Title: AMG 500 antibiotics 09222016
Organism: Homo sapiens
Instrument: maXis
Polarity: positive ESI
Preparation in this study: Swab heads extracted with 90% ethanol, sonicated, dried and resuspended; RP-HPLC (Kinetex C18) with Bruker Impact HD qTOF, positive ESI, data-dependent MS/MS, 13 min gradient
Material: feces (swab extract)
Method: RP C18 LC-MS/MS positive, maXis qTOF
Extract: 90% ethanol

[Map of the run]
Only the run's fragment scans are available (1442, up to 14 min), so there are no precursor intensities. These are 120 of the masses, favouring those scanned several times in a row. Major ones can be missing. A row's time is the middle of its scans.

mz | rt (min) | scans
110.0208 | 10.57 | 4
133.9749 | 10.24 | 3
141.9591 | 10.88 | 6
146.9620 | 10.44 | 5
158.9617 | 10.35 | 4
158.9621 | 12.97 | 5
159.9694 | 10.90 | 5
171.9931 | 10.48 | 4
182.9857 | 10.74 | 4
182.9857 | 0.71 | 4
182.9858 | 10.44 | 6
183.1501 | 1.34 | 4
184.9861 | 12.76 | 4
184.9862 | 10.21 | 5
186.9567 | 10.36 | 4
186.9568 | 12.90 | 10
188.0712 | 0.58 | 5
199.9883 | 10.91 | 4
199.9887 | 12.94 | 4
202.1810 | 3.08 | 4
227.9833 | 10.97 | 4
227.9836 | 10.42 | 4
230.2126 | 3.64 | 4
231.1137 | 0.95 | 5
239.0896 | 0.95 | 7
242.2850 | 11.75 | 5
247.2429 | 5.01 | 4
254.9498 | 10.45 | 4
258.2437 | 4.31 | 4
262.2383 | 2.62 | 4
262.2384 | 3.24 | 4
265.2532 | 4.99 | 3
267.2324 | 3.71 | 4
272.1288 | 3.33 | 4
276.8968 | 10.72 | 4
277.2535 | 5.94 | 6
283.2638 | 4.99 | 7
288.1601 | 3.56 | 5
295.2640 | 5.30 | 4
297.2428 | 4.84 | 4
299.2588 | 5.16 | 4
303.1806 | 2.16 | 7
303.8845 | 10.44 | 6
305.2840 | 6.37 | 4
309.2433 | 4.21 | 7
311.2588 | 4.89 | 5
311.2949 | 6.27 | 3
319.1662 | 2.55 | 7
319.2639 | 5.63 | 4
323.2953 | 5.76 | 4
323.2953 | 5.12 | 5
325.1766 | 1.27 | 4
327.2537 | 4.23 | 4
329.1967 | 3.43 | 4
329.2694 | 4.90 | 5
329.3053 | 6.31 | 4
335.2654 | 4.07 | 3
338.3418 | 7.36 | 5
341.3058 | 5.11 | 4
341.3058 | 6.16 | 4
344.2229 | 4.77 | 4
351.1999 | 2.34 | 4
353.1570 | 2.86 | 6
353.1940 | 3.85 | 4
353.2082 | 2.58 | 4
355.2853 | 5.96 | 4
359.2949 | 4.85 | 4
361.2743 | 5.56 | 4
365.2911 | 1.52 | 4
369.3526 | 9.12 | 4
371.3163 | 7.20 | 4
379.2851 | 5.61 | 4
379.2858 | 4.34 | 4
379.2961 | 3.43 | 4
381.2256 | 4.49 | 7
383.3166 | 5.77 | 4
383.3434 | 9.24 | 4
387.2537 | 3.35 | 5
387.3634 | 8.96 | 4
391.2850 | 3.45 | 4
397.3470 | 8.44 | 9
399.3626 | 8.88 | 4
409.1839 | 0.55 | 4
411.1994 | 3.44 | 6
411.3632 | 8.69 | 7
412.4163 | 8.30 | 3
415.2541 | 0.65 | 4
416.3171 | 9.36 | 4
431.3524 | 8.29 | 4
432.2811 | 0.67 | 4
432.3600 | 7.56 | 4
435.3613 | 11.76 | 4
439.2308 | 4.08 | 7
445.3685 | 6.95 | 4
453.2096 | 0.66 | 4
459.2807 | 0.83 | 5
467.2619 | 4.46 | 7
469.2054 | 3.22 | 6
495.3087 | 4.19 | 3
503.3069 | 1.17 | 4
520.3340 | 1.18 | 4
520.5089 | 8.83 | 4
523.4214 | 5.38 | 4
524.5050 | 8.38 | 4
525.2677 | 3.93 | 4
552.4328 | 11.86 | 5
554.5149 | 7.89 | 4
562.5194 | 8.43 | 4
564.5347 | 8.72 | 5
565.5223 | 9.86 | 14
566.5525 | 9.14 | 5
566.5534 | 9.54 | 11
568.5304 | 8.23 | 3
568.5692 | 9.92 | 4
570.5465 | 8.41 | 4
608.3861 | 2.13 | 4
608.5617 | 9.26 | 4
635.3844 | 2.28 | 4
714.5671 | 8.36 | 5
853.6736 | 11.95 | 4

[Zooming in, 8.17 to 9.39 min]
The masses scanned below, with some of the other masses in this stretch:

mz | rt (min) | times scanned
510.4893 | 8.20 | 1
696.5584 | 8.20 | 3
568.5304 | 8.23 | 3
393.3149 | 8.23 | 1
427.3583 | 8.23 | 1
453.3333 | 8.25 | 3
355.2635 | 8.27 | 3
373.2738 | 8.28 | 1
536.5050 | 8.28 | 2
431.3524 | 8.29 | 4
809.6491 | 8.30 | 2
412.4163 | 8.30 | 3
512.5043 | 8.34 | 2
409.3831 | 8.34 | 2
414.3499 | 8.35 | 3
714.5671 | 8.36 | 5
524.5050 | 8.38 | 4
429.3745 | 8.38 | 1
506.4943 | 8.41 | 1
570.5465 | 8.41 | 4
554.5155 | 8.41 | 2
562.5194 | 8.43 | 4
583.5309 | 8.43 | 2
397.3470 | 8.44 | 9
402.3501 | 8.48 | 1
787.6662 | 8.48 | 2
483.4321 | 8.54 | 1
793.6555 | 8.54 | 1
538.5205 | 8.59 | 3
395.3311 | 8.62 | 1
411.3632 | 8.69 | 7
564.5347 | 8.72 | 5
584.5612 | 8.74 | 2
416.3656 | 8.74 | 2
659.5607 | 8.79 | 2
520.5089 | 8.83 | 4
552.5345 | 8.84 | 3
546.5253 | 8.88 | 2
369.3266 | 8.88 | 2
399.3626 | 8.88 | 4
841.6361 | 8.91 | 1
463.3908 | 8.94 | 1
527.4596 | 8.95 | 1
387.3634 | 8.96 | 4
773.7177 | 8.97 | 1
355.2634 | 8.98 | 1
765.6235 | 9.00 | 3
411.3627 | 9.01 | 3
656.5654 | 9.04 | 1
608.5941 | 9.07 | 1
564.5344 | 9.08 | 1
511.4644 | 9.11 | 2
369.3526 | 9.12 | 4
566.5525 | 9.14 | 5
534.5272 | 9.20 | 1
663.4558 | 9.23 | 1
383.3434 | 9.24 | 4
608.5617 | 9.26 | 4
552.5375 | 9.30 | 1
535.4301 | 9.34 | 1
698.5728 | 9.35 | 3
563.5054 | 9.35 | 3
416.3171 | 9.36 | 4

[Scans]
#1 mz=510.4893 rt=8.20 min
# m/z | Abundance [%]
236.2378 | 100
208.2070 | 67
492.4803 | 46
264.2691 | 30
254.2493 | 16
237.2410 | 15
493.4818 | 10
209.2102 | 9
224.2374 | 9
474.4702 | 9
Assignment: Lipid: Cer 32:1;O2 (C32H63NO3, [M+H]+).

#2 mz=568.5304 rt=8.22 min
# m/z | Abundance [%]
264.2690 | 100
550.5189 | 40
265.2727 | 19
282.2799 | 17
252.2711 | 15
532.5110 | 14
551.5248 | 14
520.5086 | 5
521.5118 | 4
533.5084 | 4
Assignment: C35H70NO4+; most likely C35H69NO4 as [M+H]+. No structure assigned. Likely class: Sphingolipids.

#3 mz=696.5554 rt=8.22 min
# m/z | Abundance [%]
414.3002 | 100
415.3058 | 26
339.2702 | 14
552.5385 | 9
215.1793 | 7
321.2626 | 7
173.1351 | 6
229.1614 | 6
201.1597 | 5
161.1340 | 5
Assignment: Best ion formula, uncertain: C44H74NO5+.

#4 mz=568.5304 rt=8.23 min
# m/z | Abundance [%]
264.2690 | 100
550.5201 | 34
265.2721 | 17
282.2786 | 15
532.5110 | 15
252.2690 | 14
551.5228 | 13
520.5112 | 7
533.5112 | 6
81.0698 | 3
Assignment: C35H70NO4+; most likely C35H69NO4 as [M+H]+. No structure assigned. Likely class: Sphingolipids.

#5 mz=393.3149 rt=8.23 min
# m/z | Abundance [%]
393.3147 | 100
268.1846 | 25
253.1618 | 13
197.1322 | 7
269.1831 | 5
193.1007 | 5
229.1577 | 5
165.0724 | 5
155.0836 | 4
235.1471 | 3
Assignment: Best ion formula, uncertain: C28H41O+. A better scan would help confirm this.

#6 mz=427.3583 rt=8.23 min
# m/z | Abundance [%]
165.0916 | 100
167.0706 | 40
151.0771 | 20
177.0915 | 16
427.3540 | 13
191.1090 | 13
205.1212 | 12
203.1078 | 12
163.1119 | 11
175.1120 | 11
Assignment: Ion formula C29H47O2+; adduct and structure open.
Candidates for C29H46O2 [M+H]+, with the chance of each: CC(C)=CCCC(C)=CCCC(C)CCCC1(C)CCc2c(C)c(O)c(C)c(C)c2O1, p=0.49 | CCCCCC=CCC=CCCCCCCCC1(C)CCc2cc(O)c(C)c(C)c2O1, p=0.05 | C=CC(C(C)CCC=C(C)CCCC(C)C)C1(C)CCc2c(C)c(O)c(C)c(C)c2O1, p=0.03 | none of these, p=0.43

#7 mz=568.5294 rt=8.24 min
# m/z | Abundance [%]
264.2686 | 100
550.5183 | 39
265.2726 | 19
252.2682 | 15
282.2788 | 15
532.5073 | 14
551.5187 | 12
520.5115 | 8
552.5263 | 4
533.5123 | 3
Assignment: C35H70NO4+; most likely C35H69NO4 as [M+H]+. No structure assigned.

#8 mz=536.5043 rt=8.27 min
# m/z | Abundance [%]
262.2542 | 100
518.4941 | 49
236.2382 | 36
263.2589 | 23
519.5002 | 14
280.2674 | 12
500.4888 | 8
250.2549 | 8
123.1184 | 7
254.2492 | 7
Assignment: Ion formula C34H66NO3+; adduct and structure open.

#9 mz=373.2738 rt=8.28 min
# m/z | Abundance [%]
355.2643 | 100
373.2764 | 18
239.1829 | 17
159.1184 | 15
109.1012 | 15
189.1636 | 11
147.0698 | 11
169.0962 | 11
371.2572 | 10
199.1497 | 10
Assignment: Ion formula C24H37O3+; adduct and structure open.
Candidates for C24H40O5 [M+H-2H2O]+, with the chance of each: cholic acid, CC(CCC(=O)O)C1CCC2C3C(O)CC4CC(O)CCC4(C)C3CC(O)C12C, p=0.10 | none of these, p=0.90

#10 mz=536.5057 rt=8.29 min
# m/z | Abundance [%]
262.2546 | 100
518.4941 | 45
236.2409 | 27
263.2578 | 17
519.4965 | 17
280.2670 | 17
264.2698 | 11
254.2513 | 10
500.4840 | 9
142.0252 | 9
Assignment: C34H66NO3+; most likely C34H65NO3 as [M+H]+. No structure assigned.

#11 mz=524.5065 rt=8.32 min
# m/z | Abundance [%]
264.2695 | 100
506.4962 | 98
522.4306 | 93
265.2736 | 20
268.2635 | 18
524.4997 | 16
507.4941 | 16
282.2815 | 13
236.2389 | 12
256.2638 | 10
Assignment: Fragments are those of a ceramide. Mass fits Cer 18:1;O2/15:0, C33H65NO3, as [M+H]+. Double-bond positions are not determined.

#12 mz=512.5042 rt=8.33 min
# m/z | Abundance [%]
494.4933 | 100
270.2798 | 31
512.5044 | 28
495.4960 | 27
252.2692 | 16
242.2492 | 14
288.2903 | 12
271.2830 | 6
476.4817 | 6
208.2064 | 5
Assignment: C32H66NO3+; most likely C32H65NO3 as [M+H]+. No structure assigned.

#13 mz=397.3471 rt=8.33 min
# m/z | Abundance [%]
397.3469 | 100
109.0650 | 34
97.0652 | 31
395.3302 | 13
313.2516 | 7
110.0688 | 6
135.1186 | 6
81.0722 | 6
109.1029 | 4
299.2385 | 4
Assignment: Ion formula C28H45O+; adduct and structure open. Likely class: Steroids and steroid derivatives.
Candidates for C28H44O [M+H]+, with the chance of each: CCC(C=CCC1CCC2C3CCC4=CC(=O)CCC4(C)C3CCC12C)C(C)C, p=0.05 | CC(C)C(C)C=CC(C)C1CCC2C3CCC4=CC(=O)CCC4(C)C3CCC12C, p=0.05 | C=CC(C)CCCC(C)C1CCC2C3CCC4=CC(=O)CCC4(C)C3CCC12C, p=0.04 | C=C(C)C(C)CCC(C)C1CCC2C3CCC4=CC(=O)CCC4(C)C3CCC12C, p=0.04 | none of these, p=0.82

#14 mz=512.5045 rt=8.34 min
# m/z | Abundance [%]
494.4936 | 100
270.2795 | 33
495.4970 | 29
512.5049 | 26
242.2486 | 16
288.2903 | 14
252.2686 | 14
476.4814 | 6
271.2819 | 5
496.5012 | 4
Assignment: C32H66NO3+; most likely C32H65NO3 as [M+H]+. No structure assigned. Likely class: Sphingolipids.

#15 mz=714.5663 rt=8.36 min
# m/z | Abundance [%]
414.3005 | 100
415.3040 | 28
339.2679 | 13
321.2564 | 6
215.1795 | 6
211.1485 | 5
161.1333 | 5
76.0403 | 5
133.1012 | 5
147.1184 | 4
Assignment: C44H76NO6+; most likely C44H75NO6 as [M+H]+. No structure assigned. Likely class: Steroids and steroid derivatives.
Candidates for C44H75NO6 [M+H]+, with the chance of each: CCCCCCCCC=CCCCCCCCC(=O)OC1CCC2(C)C(CCC3C2CC(O)C2(C)C(C(C)CCC(=O)NCC(=O)O)CCC32)C1 (in silico), p=0.10 | CCCCCCCCC=CCCCCCCCC(=O)OC1CC2C(CCC3CC(O)CCC32C)C2CCC(C(C)CCC(=O)NCC(=O)O)C12C (in silico), p=0.03 | none of these, p=0.87

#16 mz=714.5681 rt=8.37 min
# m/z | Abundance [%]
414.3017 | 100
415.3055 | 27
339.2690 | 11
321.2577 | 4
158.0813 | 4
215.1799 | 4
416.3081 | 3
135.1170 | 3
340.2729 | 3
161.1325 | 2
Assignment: C44H76NO6+; most likely C44H75NO6 as [M+H]+. No structure assigned.
Candidates for C44H75NO6 [M+H]+, with the chance of each: CCCCCCCCC=CCCCCCCCC(=O)OC1CCC2(C)C(CCC3C2CC(O)C2(C)C(C(C)CCC(=O)NCC(=O)O)CCC32)C1 (in silico), p=0.10 | CCCCCCCCC=CCCCCCCCC(=O)OC1CC2C(CCC3CC(O)CCC32C)C2CCC(C(C)CCC(=O)NCC(=O)O)C12C (in silico), p=0.03 | none of these, p=0.87

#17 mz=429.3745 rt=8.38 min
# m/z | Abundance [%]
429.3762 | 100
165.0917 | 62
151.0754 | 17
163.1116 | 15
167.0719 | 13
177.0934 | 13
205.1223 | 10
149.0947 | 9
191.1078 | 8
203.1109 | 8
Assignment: Ion formula C29H49O2+; adduct and structure open.

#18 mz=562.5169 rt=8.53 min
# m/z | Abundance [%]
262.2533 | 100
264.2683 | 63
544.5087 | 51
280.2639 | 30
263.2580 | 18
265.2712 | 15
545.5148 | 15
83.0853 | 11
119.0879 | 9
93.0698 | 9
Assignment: Precursor loses H2O to 544.5087. Tentatively the lipid Cer 36:3;O2 (C36H67NO3, [M+H]+).

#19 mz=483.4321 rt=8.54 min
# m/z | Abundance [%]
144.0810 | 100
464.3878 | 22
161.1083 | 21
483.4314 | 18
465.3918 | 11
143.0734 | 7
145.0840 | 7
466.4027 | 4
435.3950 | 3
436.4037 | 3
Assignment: [M+H]+ of C32H54N2O; a weak lead is Tryptamide 482.4, CCCCCCCCCCCCCCCCCCCCCC(=O)NCCc1c[nH]c2ccccc12 or something close to it. A better scan would help confirm this.

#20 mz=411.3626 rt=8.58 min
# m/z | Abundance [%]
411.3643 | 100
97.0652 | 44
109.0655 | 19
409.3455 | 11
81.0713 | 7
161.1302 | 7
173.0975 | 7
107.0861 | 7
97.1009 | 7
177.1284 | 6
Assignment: Best ion formula, uncertain: C29H47O+.

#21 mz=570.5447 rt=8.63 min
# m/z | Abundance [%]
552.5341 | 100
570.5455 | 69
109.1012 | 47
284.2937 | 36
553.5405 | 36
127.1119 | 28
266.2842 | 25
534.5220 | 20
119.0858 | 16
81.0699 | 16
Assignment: Lipid Cer 35:0;O3 (C35H71NO4, [M+H]+); chains and positions are not fixed.

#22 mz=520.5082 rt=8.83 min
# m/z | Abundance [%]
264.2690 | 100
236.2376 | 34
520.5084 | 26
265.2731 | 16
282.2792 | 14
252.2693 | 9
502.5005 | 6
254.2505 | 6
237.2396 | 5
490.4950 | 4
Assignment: ceramide; Cer 34:1;O2; C34H67NO3; [M+H-H2O]+. Sum composition; the individual chains are not resolved.

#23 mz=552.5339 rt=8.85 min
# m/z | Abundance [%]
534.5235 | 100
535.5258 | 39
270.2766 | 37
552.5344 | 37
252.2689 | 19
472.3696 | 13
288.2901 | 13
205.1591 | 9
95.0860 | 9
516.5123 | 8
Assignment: C35H70NO3+; most likely C35H69NO3 as [M+H]+. No structure assigned.

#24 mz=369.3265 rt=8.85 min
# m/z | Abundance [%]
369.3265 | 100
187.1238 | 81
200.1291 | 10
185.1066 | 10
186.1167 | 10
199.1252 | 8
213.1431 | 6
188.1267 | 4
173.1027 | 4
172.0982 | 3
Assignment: Best ion formula, uncertain: C25H41N2+. A better scan would help confirm this.

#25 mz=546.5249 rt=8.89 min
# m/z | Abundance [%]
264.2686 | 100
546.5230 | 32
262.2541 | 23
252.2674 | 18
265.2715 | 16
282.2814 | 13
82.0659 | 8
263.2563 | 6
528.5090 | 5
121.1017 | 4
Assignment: Ion formula C36H68NO2+; adduct and structure open.

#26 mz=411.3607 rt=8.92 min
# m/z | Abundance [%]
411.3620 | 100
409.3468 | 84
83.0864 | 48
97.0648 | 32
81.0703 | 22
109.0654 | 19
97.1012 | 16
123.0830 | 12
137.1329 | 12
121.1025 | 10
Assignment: Best ion formula, uncertain: C29H47O+. A better scan would help confirm this.
Candidates for C29H46O [M+H]+, with the chance of each: 4alpha-methyl-5alpha-ergosta-8,14,24(28)-trien-3beta-ol, C=C(CCC(C)C1CC=C2C3=C(CCC21C)C1(C)CCC(O)C(C)C1CC3)C(C)C, p=0.14 | CCCC(C)=CCCC(C)C1CC=C2C3=C(CCC21C)C1(C)CCC(O)CC1CC3, p=0.05 | CC(=CCC(C)C1CC1C)C1CCC2C3CC=C4CC(O)CCC4(C)C3CCC12C, p=0.04 | C#CC(CCC(C)C1CCC2C3CC=C4CC(O)CCC4(C)C3CCC12C)C(C)C, p=0.04 | none of these, p=0.73

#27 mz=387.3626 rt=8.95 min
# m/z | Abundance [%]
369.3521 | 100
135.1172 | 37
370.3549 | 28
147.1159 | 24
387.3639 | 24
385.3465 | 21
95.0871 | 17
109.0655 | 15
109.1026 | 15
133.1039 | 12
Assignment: Ion formula C27H47O+; adduct and structure open.
Candidates for C27H46O [M+H]+, with the chance of each: CC(C)CCCC(C)C1CCC2C3C(CCC12C)C1(C)CCCC(O)C12CC32, p=0.14 | CC(C)CCCC(C)C1CCC2C3CC(O)C45CC4CCC5(C)C3CCC12C, p=0.14 | Cholestan-3-One, CC(C)CCCC(C)C1CCC2C3CCC4CC(=O)CCC4(C)C3CCC12C, p=0.07 | zymostenol, CC(C)CCCC(C)C1CCC2C3=C(CCC21C)C1(C)CCC(O)CC1CC3, p=0.07 | Cholesterol, CC(C)CCCC(C)C1CCC2C3CC=C4CC(O)CCC4(C)C3CCC12C, p=0.04 | none of these, p=0.54

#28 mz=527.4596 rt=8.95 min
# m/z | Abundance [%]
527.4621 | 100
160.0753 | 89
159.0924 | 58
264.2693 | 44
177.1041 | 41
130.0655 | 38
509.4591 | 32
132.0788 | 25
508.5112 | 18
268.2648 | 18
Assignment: Likely N-lignoceroyl-5-hydroxytryptamide, CCCCCCCCCCCCCCCCCCCCCCCC(=O)NCCc1c[nH]c2ccc(O)cc12 or a close isomer (C34H58N2O2, [M+H]+).
Candidates for C34H58N2O2 [M+H]+, with the chance of each: N-lignoceroyl-5-hydroxytryptamide, CCCCCCCCCCCCCCCCCCCCCCCC(=O)NCCc1c[nH]c2ccc(O)cc12, p=0.43 | none of these, p=0.57

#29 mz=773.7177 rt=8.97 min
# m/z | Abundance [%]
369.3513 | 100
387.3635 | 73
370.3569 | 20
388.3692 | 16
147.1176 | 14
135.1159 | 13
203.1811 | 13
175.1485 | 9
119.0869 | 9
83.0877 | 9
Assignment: Ion formula C54H93O2+; adduct and structure open.

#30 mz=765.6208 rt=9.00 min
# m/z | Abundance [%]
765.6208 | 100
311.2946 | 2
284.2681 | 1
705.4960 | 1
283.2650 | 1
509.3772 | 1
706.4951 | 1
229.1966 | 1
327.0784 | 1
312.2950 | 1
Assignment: Best ion formula, uncertain: C44H86NaO8+. This ion alone may not settle the call.

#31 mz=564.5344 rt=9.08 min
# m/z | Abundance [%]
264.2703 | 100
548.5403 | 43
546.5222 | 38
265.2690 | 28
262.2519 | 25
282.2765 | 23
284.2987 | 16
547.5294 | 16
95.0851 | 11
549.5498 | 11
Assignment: Tentatively the lipid Cer 36:2;O2 (C36H69NO3, [M+H]+).

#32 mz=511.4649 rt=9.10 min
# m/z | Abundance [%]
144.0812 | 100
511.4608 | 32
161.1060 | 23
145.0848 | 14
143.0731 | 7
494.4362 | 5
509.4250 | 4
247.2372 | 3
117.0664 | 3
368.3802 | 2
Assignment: [M+H]+ of C34H58N2O; a weak lead is tryptamine-C24:0, CCCCCCCCCCCCCCCCCCCCCCCC(=O)NCCc1c[nH]c2ccccc12 or something close to it.

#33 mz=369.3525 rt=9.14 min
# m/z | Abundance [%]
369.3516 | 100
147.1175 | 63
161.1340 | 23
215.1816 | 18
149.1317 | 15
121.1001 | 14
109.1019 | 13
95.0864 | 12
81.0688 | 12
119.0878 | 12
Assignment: Ion formula C27H45+; adduct and structure open.

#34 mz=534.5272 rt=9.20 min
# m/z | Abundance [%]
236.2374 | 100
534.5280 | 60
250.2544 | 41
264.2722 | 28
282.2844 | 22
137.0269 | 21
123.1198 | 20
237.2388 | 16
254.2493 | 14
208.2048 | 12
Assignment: Tentative formulas, best first: C35H68NO2+ 0.77. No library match.

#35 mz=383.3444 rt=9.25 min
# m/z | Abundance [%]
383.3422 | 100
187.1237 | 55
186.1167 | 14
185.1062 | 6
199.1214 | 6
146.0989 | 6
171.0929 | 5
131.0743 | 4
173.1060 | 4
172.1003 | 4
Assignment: Best ion formula, uncertain: C26H43N2+. A better scan would help confirm this.

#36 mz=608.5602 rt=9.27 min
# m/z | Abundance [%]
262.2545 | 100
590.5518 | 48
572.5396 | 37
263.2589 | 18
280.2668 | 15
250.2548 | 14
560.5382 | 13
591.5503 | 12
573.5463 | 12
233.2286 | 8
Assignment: Ion C38H74NO4+; neutral C38H73NO4, RDBE 3; structure open.

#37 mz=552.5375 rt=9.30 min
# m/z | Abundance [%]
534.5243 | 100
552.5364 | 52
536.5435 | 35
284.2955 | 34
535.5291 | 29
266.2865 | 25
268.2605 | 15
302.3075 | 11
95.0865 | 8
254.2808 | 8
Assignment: Tentatively the lipid Cer 35:1;O2 (C35H69NO3, [M+H]+).

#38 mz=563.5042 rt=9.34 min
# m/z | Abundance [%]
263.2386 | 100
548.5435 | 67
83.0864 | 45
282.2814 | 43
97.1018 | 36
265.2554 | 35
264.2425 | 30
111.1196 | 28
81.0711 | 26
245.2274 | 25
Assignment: Best ion formula, uncertain: C36H67O4+. A better scan would help confirm this.

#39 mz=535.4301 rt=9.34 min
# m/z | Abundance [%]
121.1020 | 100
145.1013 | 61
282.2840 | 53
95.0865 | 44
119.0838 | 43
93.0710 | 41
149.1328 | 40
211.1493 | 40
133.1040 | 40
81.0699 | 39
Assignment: Best ion formula, uncertain: C40H55+. A better scan would help confirm this.

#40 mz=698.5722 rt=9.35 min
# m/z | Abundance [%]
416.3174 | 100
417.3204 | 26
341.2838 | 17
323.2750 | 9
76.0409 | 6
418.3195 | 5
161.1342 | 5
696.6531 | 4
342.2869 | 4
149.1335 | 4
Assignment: C44H76NO5+; most likely C44H75NO5 as [M+H]+. No structure assigned. A better scan would help confirm this.
Candidates for C44H75NO5 [M+H]+, with the chance of each: CCCCCCCCC=CCCCCCCCC(=O)OC1CCC2(C)C(CCC3C2CCC2(C)C(C(C)CCC(=O)NCC(=O)O)CCC32)C1, p=0.40 | none of these, p=0.60

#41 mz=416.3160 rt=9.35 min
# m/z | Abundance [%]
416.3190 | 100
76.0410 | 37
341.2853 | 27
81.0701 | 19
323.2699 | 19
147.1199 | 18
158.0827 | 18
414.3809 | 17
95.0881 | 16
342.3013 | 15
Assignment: Precursor loses C2H5NO2 to 341.2853. Ion formula C26H42NO3+; adduct and structure open.

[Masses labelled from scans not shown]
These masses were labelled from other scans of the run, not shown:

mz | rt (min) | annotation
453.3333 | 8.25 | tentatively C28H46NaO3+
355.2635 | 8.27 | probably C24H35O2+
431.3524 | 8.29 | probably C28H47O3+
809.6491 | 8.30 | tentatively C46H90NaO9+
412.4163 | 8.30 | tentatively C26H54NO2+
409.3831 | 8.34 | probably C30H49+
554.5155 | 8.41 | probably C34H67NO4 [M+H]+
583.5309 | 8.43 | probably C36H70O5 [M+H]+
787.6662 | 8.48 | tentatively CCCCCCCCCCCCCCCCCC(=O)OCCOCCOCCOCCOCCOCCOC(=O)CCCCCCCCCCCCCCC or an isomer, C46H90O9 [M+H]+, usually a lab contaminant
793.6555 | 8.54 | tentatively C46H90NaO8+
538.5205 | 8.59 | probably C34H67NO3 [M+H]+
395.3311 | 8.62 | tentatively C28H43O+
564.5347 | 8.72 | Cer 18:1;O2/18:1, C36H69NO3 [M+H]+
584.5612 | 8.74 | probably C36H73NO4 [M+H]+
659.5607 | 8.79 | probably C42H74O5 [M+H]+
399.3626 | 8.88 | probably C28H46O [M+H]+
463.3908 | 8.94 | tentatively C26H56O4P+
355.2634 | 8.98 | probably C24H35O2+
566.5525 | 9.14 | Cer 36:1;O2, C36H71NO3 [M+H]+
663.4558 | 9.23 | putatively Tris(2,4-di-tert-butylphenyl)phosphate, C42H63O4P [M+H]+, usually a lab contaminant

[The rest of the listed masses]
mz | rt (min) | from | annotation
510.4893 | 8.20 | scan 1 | Cer 32:1;O2, C32H63NO3 [M+H]+
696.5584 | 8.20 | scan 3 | tentatively C44H74NO5+
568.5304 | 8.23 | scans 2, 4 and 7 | probably C35H69NO4 [M+H]+
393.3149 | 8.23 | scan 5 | tentatively C28H41O+
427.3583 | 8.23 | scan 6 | C29H47O2+
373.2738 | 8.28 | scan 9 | C24H37O3+
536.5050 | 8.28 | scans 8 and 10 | probably C34H65NO3 [M+H]+
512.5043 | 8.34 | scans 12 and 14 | probably C32H65NO3 [M+H]+
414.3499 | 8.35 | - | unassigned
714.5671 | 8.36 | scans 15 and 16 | probably C44H75NO6 [M+H]+
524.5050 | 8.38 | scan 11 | Cer 18:1;O2/15:0, C33H65NO3 [M+H]+
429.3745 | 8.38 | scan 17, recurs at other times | C29H49O2+ (perhaps background, or a peak's tail)
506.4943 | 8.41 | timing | probably [M+H-H2O]+ of the molecule that gives 524.5050 (Cer 18:1;O2/15:0)
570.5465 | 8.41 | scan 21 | Cer 35:0;O3, C35H71NO4 [M+H]+
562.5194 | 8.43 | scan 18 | tentatively Cer 36:3;O2, C36H67NO3 [M+H]+
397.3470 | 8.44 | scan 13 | C28H45O+
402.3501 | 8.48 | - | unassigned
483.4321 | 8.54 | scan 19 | tentatively Tryptamide 482.4 or an isomer, C32H54N2O [M+H]+
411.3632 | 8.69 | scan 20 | tentatively C29H47O+
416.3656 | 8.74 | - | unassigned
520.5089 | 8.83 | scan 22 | Cer 34:1;O2, C34H67NO3 [M+H-H2O]+
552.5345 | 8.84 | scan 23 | probably C35H69NO3 [M+H]+
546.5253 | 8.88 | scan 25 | C36H68NO2+
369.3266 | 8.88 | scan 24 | tentatively C25H41N2+
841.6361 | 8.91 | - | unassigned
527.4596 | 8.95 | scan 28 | likely N-lignoceroyl-5-hydroxytryptamide or an isomer, C34H58N2O2 [M+H]+
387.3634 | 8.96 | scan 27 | C27H47O+
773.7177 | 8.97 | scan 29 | C54H93O2+
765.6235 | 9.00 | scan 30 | tentatively C44H86NaO8+
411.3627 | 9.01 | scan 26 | tentatively C29H47O+
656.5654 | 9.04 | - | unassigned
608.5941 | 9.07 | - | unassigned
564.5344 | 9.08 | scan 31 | tentatively Cer 36:2;O2, C36H69NO3 [M+H]+
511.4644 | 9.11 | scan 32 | tentatively tryptamine-C24:0 or an isomer, C34H58N2O [M+H]+
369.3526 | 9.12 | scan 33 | C27H45+
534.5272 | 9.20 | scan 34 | unassigned
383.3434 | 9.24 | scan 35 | tentatively C26H43N2+
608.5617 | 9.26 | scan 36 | C38H74NO4+
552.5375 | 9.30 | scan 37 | tentatively Cer 35:1;O2, C35H69NO3 [M+H]+
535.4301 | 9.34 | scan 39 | tentatively C40H55+
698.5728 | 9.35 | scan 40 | probably C44H75NO5 [M+H]+
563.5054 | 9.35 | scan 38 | tentatively C36H67O4+
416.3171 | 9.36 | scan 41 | probably C26H42NO3+

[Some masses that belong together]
- At 8.38 min, 2 masses probably come from one molecule, Cer 18:1;O2/15:0 (C33H65NO3): 524.5050 [M+H]+ and 506.4943 [M+H-H2O]+.